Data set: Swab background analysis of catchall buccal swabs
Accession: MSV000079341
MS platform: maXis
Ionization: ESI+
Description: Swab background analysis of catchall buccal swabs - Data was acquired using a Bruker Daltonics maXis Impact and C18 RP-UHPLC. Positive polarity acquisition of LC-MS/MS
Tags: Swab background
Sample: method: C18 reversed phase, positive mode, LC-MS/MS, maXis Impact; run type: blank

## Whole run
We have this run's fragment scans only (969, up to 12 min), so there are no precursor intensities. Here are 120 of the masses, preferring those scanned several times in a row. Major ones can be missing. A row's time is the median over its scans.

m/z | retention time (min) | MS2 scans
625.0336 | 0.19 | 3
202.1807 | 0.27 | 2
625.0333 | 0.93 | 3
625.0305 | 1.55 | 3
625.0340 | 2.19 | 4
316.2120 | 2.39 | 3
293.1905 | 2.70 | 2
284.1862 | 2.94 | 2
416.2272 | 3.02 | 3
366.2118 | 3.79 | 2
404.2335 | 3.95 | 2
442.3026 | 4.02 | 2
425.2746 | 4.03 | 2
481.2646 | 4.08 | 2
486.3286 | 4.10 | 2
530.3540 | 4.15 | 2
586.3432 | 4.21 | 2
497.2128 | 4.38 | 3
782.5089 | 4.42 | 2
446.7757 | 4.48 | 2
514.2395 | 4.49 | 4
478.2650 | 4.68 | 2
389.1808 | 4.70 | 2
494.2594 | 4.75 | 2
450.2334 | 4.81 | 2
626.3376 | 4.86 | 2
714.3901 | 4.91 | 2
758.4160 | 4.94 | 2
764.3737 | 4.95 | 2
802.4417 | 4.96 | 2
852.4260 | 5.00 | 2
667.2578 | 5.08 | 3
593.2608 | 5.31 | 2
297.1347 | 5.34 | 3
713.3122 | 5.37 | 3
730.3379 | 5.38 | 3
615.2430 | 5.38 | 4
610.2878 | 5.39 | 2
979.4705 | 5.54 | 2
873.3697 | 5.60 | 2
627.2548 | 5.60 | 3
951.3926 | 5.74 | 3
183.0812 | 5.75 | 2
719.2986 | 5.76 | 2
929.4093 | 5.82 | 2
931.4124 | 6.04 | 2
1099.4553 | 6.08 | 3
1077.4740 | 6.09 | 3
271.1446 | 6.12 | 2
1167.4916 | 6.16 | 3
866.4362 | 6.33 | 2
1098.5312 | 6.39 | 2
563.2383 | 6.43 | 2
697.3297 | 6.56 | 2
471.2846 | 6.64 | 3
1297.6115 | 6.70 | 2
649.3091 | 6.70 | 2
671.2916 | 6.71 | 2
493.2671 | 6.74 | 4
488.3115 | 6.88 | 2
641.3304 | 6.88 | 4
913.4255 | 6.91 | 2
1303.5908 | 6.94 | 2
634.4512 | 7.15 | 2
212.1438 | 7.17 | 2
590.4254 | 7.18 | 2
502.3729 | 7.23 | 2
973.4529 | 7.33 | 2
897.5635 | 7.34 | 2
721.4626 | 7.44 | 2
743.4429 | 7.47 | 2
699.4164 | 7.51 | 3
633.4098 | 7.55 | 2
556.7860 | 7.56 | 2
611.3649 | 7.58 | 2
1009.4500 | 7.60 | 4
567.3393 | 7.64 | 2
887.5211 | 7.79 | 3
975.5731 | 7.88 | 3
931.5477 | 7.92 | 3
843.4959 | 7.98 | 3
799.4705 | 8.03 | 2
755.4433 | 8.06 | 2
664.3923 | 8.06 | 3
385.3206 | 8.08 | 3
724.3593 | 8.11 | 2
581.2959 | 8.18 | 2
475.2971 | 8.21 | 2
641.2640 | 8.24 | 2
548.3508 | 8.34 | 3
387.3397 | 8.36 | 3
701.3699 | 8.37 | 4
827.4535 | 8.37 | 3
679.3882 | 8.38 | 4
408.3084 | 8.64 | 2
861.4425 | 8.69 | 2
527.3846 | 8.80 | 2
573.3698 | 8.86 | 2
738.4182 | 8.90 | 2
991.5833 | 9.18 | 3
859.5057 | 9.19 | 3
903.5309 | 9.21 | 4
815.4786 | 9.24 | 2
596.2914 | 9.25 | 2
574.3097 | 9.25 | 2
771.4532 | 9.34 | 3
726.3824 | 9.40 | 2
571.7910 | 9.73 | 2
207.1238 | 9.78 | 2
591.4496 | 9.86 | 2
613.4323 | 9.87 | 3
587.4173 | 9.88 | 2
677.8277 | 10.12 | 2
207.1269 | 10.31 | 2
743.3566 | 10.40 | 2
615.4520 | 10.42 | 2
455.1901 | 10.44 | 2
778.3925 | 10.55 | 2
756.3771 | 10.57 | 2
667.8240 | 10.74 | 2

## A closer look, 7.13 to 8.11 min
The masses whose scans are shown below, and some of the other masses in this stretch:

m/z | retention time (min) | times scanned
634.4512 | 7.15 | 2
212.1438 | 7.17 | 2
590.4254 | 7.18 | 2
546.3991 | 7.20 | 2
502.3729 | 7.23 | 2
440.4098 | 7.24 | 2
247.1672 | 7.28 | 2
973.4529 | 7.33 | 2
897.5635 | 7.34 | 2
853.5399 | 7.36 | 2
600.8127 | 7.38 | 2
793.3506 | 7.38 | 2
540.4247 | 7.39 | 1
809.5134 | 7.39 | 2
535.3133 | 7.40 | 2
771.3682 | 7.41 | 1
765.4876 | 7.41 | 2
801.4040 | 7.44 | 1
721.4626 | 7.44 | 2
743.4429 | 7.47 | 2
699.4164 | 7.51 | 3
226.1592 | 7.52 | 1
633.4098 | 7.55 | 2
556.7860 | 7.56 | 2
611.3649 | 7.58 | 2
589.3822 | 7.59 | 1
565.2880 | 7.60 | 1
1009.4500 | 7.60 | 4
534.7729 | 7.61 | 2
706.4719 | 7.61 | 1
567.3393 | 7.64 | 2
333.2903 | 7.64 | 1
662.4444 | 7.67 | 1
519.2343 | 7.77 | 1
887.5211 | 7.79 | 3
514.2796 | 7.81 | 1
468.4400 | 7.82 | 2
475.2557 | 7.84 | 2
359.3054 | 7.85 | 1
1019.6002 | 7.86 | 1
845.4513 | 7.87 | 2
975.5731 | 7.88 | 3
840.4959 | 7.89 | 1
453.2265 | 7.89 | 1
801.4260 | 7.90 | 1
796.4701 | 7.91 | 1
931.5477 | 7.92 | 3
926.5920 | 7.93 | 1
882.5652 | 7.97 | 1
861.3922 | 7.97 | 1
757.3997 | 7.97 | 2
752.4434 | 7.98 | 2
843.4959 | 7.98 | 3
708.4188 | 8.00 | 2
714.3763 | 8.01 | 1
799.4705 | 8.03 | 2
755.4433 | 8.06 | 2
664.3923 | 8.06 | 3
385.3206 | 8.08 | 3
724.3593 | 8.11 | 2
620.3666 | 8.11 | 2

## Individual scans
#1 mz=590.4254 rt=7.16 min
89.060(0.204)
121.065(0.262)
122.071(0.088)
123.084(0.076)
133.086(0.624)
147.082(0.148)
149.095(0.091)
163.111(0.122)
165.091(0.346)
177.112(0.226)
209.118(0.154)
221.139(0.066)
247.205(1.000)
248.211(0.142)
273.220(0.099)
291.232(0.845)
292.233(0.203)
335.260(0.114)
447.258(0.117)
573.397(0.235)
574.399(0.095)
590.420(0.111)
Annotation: Tentatively CCCCCCCCCc1ccc(OCCOCCOCCOCCOCCOCCOCCOCCO)cc1 or a related isomer (C31H56O9, [M+NH4]+).
Structure candidates for C31H56O9 [M+NH4]+, most likely first: CCCCCCC(C)(C)c1ccc(OCCOCCOCCOCCOCCOCCOCCOCCO)cc1 (0.19) | CCCCCCCCCc1ccc(OCCOCCOCCOCCOCCOCCOCCOCCO)cc1 (0.19) | other (0.62)
Peaks: 573.397: C31H57O9+ (NH3 lost) | 447.258: C22H39O9+ (C9H21N lost) | 291.232: C19H31O2+ | 273.220: C19H29O+ | 247.205: C17H27O+ | 209.118: C12H17O3+ | 165.091: C10H13O2+ | 163.111: C11H15O+ | 149.095: C10H13O+ | 147.082: C10H11O+ | 121.065: C8H9O+

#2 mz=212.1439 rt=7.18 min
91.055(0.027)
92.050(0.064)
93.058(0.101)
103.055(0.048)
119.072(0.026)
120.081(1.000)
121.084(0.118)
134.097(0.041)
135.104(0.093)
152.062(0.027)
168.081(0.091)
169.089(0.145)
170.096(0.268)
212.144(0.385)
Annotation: Tentatively N-phenyl-4-propan-2-ylaniline, CC(C)c1ccc(Nc2ccccc2)cc1 (C15H17N, [M+H]+). Likely class: Benzene and substituted derivatives.
Structure candidates for C15H17N [M+H]+, most likely first: N-phenyl-4-propan-2-ylaniline, CC(C)c1ccc(Nc2ccccc2)cc1 (0.67) | other (0.33)
Peaks: 212.144: C15H18N+ (precursor) | 170.096: C12H12N+ (C3H6 lost) | 168.081: C12H10N+ (C3H8 lost) | 134.097: C9H12N+ (C6H6 lost) | 120.081: C8H10N+ (C7H8 lost) | 103.055: C8H7+ (C7H11N lost) | 92.050: C6H6N+ (C9H12 lost)

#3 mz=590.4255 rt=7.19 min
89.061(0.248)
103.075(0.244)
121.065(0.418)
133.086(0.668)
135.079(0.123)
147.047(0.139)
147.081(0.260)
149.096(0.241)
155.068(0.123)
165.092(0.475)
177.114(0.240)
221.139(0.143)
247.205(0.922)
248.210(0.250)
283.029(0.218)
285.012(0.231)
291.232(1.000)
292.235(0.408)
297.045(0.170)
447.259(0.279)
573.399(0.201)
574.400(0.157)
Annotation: Tentatively CCCCCCCCCc1ccc(OCCOCCOCCOCCOCCOCCOCCOCCO)cc1 or a related isomer (C31H56O9, [M+NH4]+). Likely class: Benzene and substituted derivatives.
Structure candidates for C31H56O9 [M+NH4]+, most likely first: CCCCCCC(C)(C)c1ccc(OCCOCCOCCOCCOCCOCCOCCOCCO)cc1 (0.19) | CCCCCCCCCc1ccc(OCCOCCOCCOCCOCCOCCOCCOCCO)cc1 (0.19) | other (0.62)
Peaks: 574.400: C30H56NO9+ (CH4 lost) | 573.399: C31H57O9+ (NH3 lost) | 447.259: C22H39O9+ (C9H21N lost) | 291.232: C19H31O2+ | 247.205: C17H27O+ | 165.092: C10H13O2+ | 149.096: C10H13O+ | 147.081: C10H11O+ | 135.079: C9H11O+ | 121.065: C8H9O+ | 103.075: C5H11O2+

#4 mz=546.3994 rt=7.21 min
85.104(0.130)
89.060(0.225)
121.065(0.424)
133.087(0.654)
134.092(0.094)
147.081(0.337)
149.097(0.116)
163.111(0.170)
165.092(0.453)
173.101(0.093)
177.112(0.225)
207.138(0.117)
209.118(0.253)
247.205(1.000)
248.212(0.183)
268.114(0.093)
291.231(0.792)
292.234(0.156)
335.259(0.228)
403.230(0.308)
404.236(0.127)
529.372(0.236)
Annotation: Tentatively CCCCCCCCCc1ccc(OCCOCCOCCOCCOCCOCCOCCO)cc1 or a related isomer (C29H52O8, [M+NH4]+).
Structure candidates for C29H52O8 [M+NH4]+, most likely first: CCCCCCCCCc1ccc(OCCOCCOCCOCCOCCOCCOCCO)cc1 (0.21) | CCCCCCC(C)(C)c1ccc(OCCOCCOCCOCCOCCOCCOCCO)cc1 (0.17) | other (0.62)
Peaks: 529.372: C29H53O8+ (NH3 lost) | 403.230: C20H35O8+ (C9H21N lost) | 291.231: C19H31O2+ | 247.205: C17H27O+ | 209.118: C12H17O3+ | 207.138: C13H19O2+ | 165.092: C10H13O2+ | 163.111: C11H15O+ | 149.097: C10H13O+ | 147.081: C10H11O+ | 121.065: C8H9O+

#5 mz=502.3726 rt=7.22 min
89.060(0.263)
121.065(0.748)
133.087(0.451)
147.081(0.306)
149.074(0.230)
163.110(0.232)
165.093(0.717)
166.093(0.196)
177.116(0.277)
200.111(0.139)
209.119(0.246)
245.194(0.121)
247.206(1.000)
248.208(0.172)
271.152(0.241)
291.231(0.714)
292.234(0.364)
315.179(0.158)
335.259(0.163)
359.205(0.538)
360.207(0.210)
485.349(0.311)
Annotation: Ion formula C27H52NO7+; adduct and structure open.
Peaks: 485.349: C27H49O7+ (NH3 lost) | 359.205: C18H31O7+ (C9H21N lost) | 315.179: C16H27O6+ (C11H25NO lost) | 271.152: C14H23O5+ | 247.206: C17H27O+ | 209.119: C12H17O3+ | 165.093: C10H13O2+ | 163.110: C11H15O+ | 147.081: C10H11O+ | 121.065: C8H9O+

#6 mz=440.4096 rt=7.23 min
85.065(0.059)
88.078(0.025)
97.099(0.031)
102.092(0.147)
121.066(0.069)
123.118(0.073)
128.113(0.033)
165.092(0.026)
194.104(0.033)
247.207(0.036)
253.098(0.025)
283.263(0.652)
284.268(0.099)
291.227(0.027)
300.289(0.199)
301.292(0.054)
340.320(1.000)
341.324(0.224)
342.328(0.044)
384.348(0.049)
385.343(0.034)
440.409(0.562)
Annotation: Ion C27H54NO3+, likely [M+H]+ of C27H53NO3; structure open.
Structure candidates for C27H53NO3 [M+H]+, most likely first: CCCCCCCCCCCCCCCC(=O)OCCN1C(C)(C)CC(O)CC1(C)C (in silico) (0.20) | other (0.80)
Peaks: 440.409: C27H54NO3+ (precursor) | 384.348: C23H46NO3+ (C4H8 lost) | 340.320: C21H42NO2+ (C6H12O lost) | 300.289: C18H38NO2+ (C9H16O lost) | 283.263: C18H35O2+ (C9H19NO lost) | 123.118: C9H15+ | 121.066: C8H9O+ | 102.092: C5H12NO+ | 85.065: C5H9O+

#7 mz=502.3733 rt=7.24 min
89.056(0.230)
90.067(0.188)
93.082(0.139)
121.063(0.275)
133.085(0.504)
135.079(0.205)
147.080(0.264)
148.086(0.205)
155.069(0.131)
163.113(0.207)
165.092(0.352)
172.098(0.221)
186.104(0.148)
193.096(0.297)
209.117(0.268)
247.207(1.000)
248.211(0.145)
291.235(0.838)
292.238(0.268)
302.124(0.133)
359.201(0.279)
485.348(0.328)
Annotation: Ion formula probably C27H52NO7+.
Peaks: 485.348: C27H49O7+ (NH3 lost) | 247.207: C17H27O+ | 209.117: C12H17O3+ | 172.098: C8H14NO3+ | 165.092: C10H13O2+ | 163.113: C11H15O+ | 155.069: C8H11O3+ | 147.080: C10H11O+ | 135.079: C9H11O+ | 121.063: C8H9O+

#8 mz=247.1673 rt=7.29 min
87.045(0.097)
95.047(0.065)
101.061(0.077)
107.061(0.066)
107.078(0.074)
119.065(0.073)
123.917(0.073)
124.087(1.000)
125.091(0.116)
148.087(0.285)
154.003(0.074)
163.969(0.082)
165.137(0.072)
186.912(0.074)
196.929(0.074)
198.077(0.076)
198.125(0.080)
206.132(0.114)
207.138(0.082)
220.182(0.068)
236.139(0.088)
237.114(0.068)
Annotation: Ion formula probably C12H19N6+. This scan alone may not settle the call.
Peaks: 165.137: C10H17N2+ (C2H2N4 lost) | 148.087: C8H10N3+ (C4H9N3 lost) | 124.087: C6H10N3+ (C6H9N3 lost) | 107.061: C6H7N2+ (C6H12N4 lost)

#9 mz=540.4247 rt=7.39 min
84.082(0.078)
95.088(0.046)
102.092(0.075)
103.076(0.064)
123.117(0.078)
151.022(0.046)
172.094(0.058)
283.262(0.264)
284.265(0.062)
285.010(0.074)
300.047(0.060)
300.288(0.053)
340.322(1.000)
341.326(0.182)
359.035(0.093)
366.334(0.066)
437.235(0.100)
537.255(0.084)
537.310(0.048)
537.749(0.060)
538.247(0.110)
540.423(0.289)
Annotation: Ion formula probably C31H58NO6+.
Peaks: 540.423: C31H58NO6+ (precursor) | 366.334: C23H44NO2+ (C8H14O4 lost) | 340.322: C21H42NO2+ | 300.288: C18H38NO2+ | 283.262: C18H35O2+ | 151.022: C4H7O6+ | 123.117: C9H15+ | 103.076: C5H11O2+ | 102.092: C5H12NO+ | 84.082: C5H10N+

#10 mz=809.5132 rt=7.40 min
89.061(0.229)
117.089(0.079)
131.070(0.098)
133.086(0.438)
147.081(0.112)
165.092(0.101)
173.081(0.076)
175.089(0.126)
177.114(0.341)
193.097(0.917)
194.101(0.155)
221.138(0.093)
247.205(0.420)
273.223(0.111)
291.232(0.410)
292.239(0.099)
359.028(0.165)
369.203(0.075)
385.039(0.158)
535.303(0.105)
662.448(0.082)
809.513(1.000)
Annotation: Low-mass fragments fit 89.061 C4H9O2+. No confident formula. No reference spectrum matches.

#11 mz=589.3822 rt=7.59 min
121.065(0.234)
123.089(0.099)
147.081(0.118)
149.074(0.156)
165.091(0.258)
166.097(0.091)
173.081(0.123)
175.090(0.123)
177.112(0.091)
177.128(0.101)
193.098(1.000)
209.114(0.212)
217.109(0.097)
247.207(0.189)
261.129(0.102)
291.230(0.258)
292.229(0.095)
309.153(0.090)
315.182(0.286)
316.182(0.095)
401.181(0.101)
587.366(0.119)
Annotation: No confident formula. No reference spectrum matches.

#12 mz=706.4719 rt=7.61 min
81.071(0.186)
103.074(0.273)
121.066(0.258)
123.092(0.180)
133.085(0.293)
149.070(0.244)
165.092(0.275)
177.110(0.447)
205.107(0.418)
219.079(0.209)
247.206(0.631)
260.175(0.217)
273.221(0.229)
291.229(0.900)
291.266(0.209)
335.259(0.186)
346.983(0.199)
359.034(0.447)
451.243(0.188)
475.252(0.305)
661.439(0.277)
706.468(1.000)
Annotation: Low-mass fragments fit 81.071 C6H9+. No confident formula. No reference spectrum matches.

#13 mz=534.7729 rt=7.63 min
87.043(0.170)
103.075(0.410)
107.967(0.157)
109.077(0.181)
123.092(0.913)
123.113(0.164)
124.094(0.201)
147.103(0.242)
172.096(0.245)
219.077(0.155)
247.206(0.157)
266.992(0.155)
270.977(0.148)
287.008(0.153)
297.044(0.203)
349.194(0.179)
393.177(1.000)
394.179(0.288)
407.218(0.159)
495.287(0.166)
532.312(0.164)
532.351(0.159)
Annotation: Low-mass fragments fit 109.077 C6H9N2+, 87.043 C4H7O2+. No confident formula. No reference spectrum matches.

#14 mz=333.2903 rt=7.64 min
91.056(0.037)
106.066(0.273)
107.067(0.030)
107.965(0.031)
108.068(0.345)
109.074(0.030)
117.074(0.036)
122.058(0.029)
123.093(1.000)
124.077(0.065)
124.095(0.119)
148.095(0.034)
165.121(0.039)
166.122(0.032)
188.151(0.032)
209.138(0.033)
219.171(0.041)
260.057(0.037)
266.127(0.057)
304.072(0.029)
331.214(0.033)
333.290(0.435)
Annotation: Tentative formulas, best first: C21H37N2O+, score 0.87; C19H42O2P+, score 0.08. If right, neutral C21H36N2O, [M+H]+. If C21H37N2O+: fragments: 124.077 C7H10NO+, 123.093 C7H11N2+, 106.066 C7H8N+. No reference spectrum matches.

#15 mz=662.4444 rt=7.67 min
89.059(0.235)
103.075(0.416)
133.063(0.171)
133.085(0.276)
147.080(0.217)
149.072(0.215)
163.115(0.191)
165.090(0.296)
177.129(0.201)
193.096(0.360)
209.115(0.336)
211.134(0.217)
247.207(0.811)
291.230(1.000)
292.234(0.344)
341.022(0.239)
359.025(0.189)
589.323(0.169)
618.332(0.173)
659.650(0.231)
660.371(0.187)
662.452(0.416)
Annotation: Low-mass fragments fit 89.059 C4H9O2+. No confident formula. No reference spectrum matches.

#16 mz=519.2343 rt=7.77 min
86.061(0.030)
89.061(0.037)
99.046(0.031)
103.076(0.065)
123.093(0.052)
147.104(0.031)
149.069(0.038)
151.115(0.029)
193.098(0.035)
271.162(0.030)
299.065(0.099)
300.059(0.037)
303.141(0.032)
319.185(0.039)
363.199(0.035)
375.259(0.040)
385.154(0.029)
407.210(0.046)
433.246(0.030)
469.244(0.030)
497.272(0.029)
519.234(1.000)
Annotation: Ion formula probably C29H36NaO7+. This ion alone may not settle the call.

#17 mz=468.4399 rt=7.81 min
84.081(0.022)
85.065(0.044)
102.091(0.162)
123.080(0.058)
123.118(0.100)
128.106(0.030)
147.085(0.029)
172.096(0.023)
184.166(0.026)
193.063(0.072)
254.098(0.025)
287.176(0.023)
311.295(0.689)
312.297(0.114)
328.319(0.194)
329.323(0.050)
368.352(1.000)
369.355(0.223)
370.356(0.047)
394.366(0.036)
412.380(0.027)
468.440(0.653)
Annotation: Tentatively CCCCCCCCCCCCCCCCCC(=O)OCCN1C(C)(C)CC(O)CC1(C)C or a related isomer (C29H57NO3, [M+H]+).
Peaks: 468.440: C29H58NO3+ (precursor) | 368.352: C23H46NO2+ (C6H12O lost) | 328.319: C20H42NO2+ (C9H16O lost) | 311.295: C20H39O2+ (C9H19NO lost) | 123.118: C9H15+ | 123.080: C8H11O+ | 102.091: C5H12NO+ | 85.065: C5H9O+

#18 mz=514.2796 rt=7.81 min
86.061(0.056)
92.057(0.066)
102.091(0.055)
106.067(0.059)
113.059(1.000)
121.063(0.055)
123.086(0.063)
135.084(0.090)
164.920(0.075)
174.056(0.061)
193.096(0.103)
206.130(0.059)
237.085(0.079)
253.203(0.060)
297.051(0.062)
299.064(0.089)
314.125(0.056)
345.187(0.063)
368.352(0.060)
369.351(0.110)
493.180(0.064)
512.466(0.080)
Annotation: Likely C=C(C)C(=O)OCCOCCOc1ccc(C(C)(C)c2ccc(OCCOC(=O)C(=C)C)cc2)cc1 or a close isomer (C29H36O7, [M+NH4]+). Likely class: Benzene and substituted derivatives.
Structure candidates for C29H36O7 [M+NH4]+, most likely first: C=C(C)C(=O)OCCOCCOc1ccc(C(C)(C)c2ccc(OCCOC(=O)C(=C)C)cc2)cc1 (0.43) | C=C(C)C(=O)OCCOCCOc1ccc(C(C)(C)c2ccc(OCC(O)C(=O)C(=C)C)cc2)cc1 (0.08) | other (0.49)
Peaks: 314.125: C14H20NO7+ | 174.056: C10H8NO2+ | 121.063: C8H9O+ | 113.059: C6H9O2+

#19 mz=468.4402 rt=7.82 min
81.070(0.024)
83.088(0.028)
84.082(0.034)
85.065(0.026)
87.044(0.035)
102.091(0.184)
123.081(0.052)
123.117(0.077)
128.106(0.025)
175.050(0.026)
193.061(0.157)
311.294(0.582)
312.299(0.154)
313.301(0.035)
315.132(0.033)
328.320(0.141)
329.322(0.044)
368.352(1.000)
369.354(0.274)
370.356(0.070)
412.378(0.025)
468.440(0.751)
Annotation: Tentatively CCCCCCCCCCCCCCCCCC(=O)OCCN1C(C)(C)CC(O)CC1(C)C or a related isomer (C29H57NO3, [M+H]+). Likely class: Fatty Acyls.
Peaks: 468.440: C29H58NO3+ (precursor) | 368.352: C23H46NO2+ (C6H12O lost) | 328.320: C20H42NO2+ (C9H16O lost) | 311.294: C20H39O2+ (C9H19NO lost) | 123.117: C9H15+ | 123.081: C8H11O+ | 102.091: C5H12NO+

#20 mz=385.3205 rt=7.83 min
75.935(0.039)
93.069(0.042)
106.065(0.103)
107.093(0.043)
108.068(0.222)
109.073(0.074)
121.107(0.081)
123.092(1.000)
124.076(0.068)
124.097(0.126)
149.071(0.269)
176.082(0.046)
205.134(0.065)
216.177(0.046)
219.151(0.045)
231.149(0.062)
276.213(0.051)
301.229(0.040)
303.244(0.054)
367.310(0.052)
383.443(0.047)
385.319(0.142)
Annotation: Ion C25H41N2O+, likely [M+H]+ of C25H40N2O; structure open.
Peaks: 385.319: C25H41N2O+ (precursor) | 367.310: C25H39N2+ (H2O lost) | 303.244: C19H31N2O+ (C6H10 lost) | 301.229: C19H29N2O+ (C6H12 lost) | 231.149: C14H19N2O+ (C11H22 lost) | 219.151: C13H19N2O+ (C12H22 lost) | 216.177: C15H22N+ (C10H19NO lost) | 205.134: C12H17N2O+ (C13H24 lost) | 149.071: C8H9N2O+ | 124.076: C7H10NO+ | 123.092: C7H11N2+ | 106.065: C7H8N+ | 93.069: C7H9+

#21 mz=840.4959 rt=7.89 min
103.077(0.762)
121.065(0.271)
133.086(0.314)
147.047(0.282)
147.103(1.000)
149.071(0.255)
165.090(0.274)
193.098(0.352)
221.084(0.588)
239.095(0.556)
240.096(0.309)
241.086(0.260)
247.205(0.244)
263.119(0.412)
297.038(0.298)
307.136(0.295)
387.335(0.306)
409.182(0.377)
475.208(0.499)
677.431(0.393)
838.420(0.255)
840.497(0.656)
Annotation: No confident formula. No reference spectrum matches.

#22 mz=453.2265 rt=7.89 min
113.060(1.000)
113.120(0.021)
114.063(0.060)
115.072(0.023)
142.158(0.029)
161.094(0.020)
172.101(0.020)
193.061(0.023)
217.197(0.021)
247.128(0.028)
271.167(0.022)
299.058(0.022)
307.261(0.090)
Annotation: Ion formula probably C27H33O6+.
Structure candidates for C27H32O6 [M+H]+, most likely first: C=C(C)C(=O)OCCOc1ccc(C(C)(C)c2ccc(OCCOC(=O)C(=C)C)cc2)cc1 (0.29) | C=CC(=O)OCCCOc1ccc(C(C)(C)c2ccc(OCCCOC(=O)C=C)cc2)cc1 (0.12) | C=C(O)C(=O)CCCOc1ccc(C(C)(C)c2ccc(OCCCC(=O)C(=C)O)cc2)cc1 (0.03) | other (0.56)
Peaks: 113.060: C6H9O2+

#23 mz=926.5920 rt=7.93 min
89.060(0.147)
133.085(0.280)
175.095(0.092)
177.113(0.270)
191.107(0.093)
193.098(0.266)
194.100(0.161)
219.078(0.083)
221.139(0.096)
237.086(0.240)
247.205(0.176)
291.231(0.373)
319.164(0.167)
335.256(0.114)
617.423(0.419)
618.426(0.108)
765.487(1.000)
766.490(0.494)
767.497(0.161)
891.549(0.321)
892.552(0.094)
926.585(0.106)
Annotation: Low-mass fragments fit 89.060 C4H9O2+. No confident formula. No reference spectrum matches.

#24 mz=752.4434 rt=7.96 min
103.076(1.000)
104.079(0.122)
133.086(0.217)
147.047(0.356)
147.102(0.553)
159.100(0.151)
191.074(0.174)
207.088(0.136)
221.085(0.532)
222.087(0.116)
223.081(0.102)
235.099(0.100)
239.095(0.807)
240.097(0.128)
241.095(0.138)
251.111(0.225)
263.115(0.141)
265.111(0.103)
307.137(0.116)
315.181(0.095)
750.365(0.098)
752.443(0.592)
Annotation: No confident formula. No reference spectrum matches.

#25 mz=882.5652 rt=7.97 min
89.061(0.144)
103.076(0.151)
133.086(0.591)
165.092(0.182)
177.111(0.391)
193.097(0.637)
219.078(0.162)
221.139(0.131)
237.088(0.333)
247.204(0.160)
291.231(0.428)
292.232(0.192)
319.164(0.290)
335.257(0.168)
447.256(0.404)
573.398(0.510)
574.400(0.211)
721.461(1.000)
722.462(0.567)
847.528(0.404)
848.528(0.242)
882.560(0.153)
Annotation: Precursor loses H2O + NH3 to 847.528. Low-mass fragments fit 89.061 C4H9O2+. No confident formula. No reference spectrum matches.

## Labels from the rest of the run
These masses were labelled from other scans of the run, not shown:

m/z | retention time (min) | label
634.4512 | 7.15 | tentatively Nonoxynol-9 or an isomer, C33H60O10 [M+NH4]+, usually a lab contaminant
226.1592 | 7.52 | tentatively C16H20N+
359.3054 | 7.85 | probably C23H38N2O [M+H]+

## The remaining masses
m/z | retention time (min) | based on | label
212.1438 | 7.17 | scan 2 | tentatively N-phenyl-4-propan-2-ylaniline, C15H17N [M+H]+, usually a lab contaminant
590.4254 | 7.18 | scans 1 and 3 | tentatively CCCCCCCCCc1ccc(OCCOCCOCCOCCOCCOCCOCCOCCO)cc1 or an isomer, C31H56O9 [M+NH4]+, usually a lab contaminant
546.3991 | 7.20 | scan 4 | tentatively CCCCCCCCCc1ccc(OCCOCCOCCOCCOCCOCCOCCO)cc1 or an isomer, C29H52O8 [M+NH4]+, usually a lab contaminant
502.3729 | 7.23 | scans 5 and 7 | C27H52NO7+, in a PEG-type series, so probably a contaminant
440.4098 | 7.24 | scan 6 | probably C27H53NO3 [M+H]+
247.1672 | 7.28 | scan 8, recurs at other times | tentatively C12H19N6+ (perhaps background, or a peak's tail)
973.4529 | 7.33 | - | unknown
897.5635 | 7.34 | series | probably an ethoxylated polymer, in a series 44.026 Da apart in neutral mass
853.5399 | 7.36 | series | probably an ethoxylated polymer, in a series 44.026 Da apart in neutral mass
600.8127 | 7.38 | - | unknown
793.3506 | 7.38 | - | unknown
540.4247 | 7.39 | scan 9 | tentatively C31H58NO6+
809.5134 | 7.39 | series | probably an ethoxylated polymer, in a series 44.026 Da apart in neutral mass
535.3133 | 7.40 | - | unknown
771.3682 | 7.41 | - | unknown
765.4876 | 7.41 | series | probably an ethoxylated polymer, in a series 44.026 Da apart in neutral mass
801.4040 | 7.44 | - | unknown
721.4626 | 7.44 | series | probably an ethoxylated polymer, in a series 44.026 Da apart in neutral mass
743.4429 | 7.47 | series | probably an ethoxylated polymer, in a series 44.026 Da apart in neutral mass
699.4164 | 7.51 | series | probably an ethoxylated polymer, in a series 44.026 Da apart in neutral mass
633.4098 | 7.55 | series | probably an ethoxylated polymer, in a series 44.026 Da apart in neutral mass
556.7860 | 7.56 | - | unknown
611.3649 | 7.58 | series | probably an ethoxylated polymer, in a series 44.026 Da apart in neutral mass
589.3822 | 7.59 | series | probably an ethoxylated polymer, in a series 44.026 Da apart in neutral mass
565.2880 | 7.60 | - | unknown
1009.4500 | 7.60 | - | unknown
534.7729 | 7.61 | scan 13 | unknown
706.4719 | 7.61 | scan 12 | unknown
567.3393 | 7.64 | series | probably an ethoxylated polymer, in a series 44.026 Da apart in neutral mass
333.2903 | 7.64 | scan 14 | unknown
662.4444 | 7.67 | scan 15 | unknown
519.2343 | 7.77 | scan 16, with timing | probably [M+Na]+ of the molecule that gives 514.2796 (C29H36O7), usually a lab contaminant
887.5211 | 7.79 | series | probably an ethoxylated polymer, in a series 44.026 Da apart in neutral mass
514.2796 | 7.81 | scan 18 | likely C=C(C)C(=O)OCCOCCOc1ccc(C(C)(C)c2ccc(OCCOC(=O)C(=C)C)cc2)cc1 or an isomer, C29H36O7 [M+NH4]+, usually a lab contaminant
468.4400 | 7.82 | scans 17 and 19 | tentatively CCCCCCCCCCCCCCCCCC(=O)OCCN1C(C)(C)CC(O)CC1(C)C or an isomer, C29H57NO3 [M+H]+, usually a lab contaminant
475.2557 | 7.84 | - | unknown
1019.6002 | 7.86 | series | probably an ethoxylated polymer, in a series 44.026 Da apart in neutral mass
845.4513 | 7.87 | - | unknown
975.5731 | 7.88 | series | probably an ethoxylated polymer, in a series 44.026 Da apart in neutral mass
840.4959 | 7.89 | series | probably an ethoxylated polymer, in a series 44.026 Da apart in neutral mass
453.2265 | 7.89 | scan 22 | tentatively C27H33O6+
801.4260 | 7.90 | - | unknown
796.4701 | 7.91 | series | probably an ethoxylated polymer, in a series 44.026 Da apart in neutral mass
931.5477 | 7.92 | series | probably an ethoxylated polymer, in a series 44.026 Da apart in neutral mass
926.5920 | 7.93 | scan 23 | unknown
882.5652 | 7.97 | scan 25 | unknown
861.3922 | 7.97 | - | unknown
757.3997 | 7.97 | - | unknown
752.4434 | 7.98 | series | probably an ethoxylated polymer, in a series 44.026 Da apart in neutral mass
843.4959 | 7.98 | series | probably an ethoxylated polymer, in a series 44.026 Da apart in neutral mass
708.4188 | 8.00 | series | probably an ethoxylated polymer, in a series 44.026 Da apart in neutral mass
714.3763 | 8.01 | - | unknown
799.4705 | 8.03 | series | probably an ethoxylated polymer, in a series 44.026 Da apart in neutral mass
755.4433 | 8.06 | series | probably an ethoxylated polymer, in a series 44.026 Da apart in neutral mass
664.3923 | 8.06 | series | probably an ethoxylated polymer, in a series 44.026 Da apart in neutral mass
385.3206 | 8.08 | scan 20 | probably C25H40N2O [M+H]+
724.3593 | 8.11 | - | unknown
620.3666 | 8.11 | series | probably an ethoxylated polymer, in a series 44.026 Da apart in neutral mass

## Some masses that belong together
- At 7.81 min, 2 masses probably come from one molecule, likely C=C(C)C(=O)OCCOCCOc1ccc(C(C)(C)c2ccc(OCCOC(=O)C(=C)C)cc2)cc1 or an isomer (C29H36O7), usually a lab contaminant: 514.2796 [M+NH4]+ and 519.2343 [M+Na]+.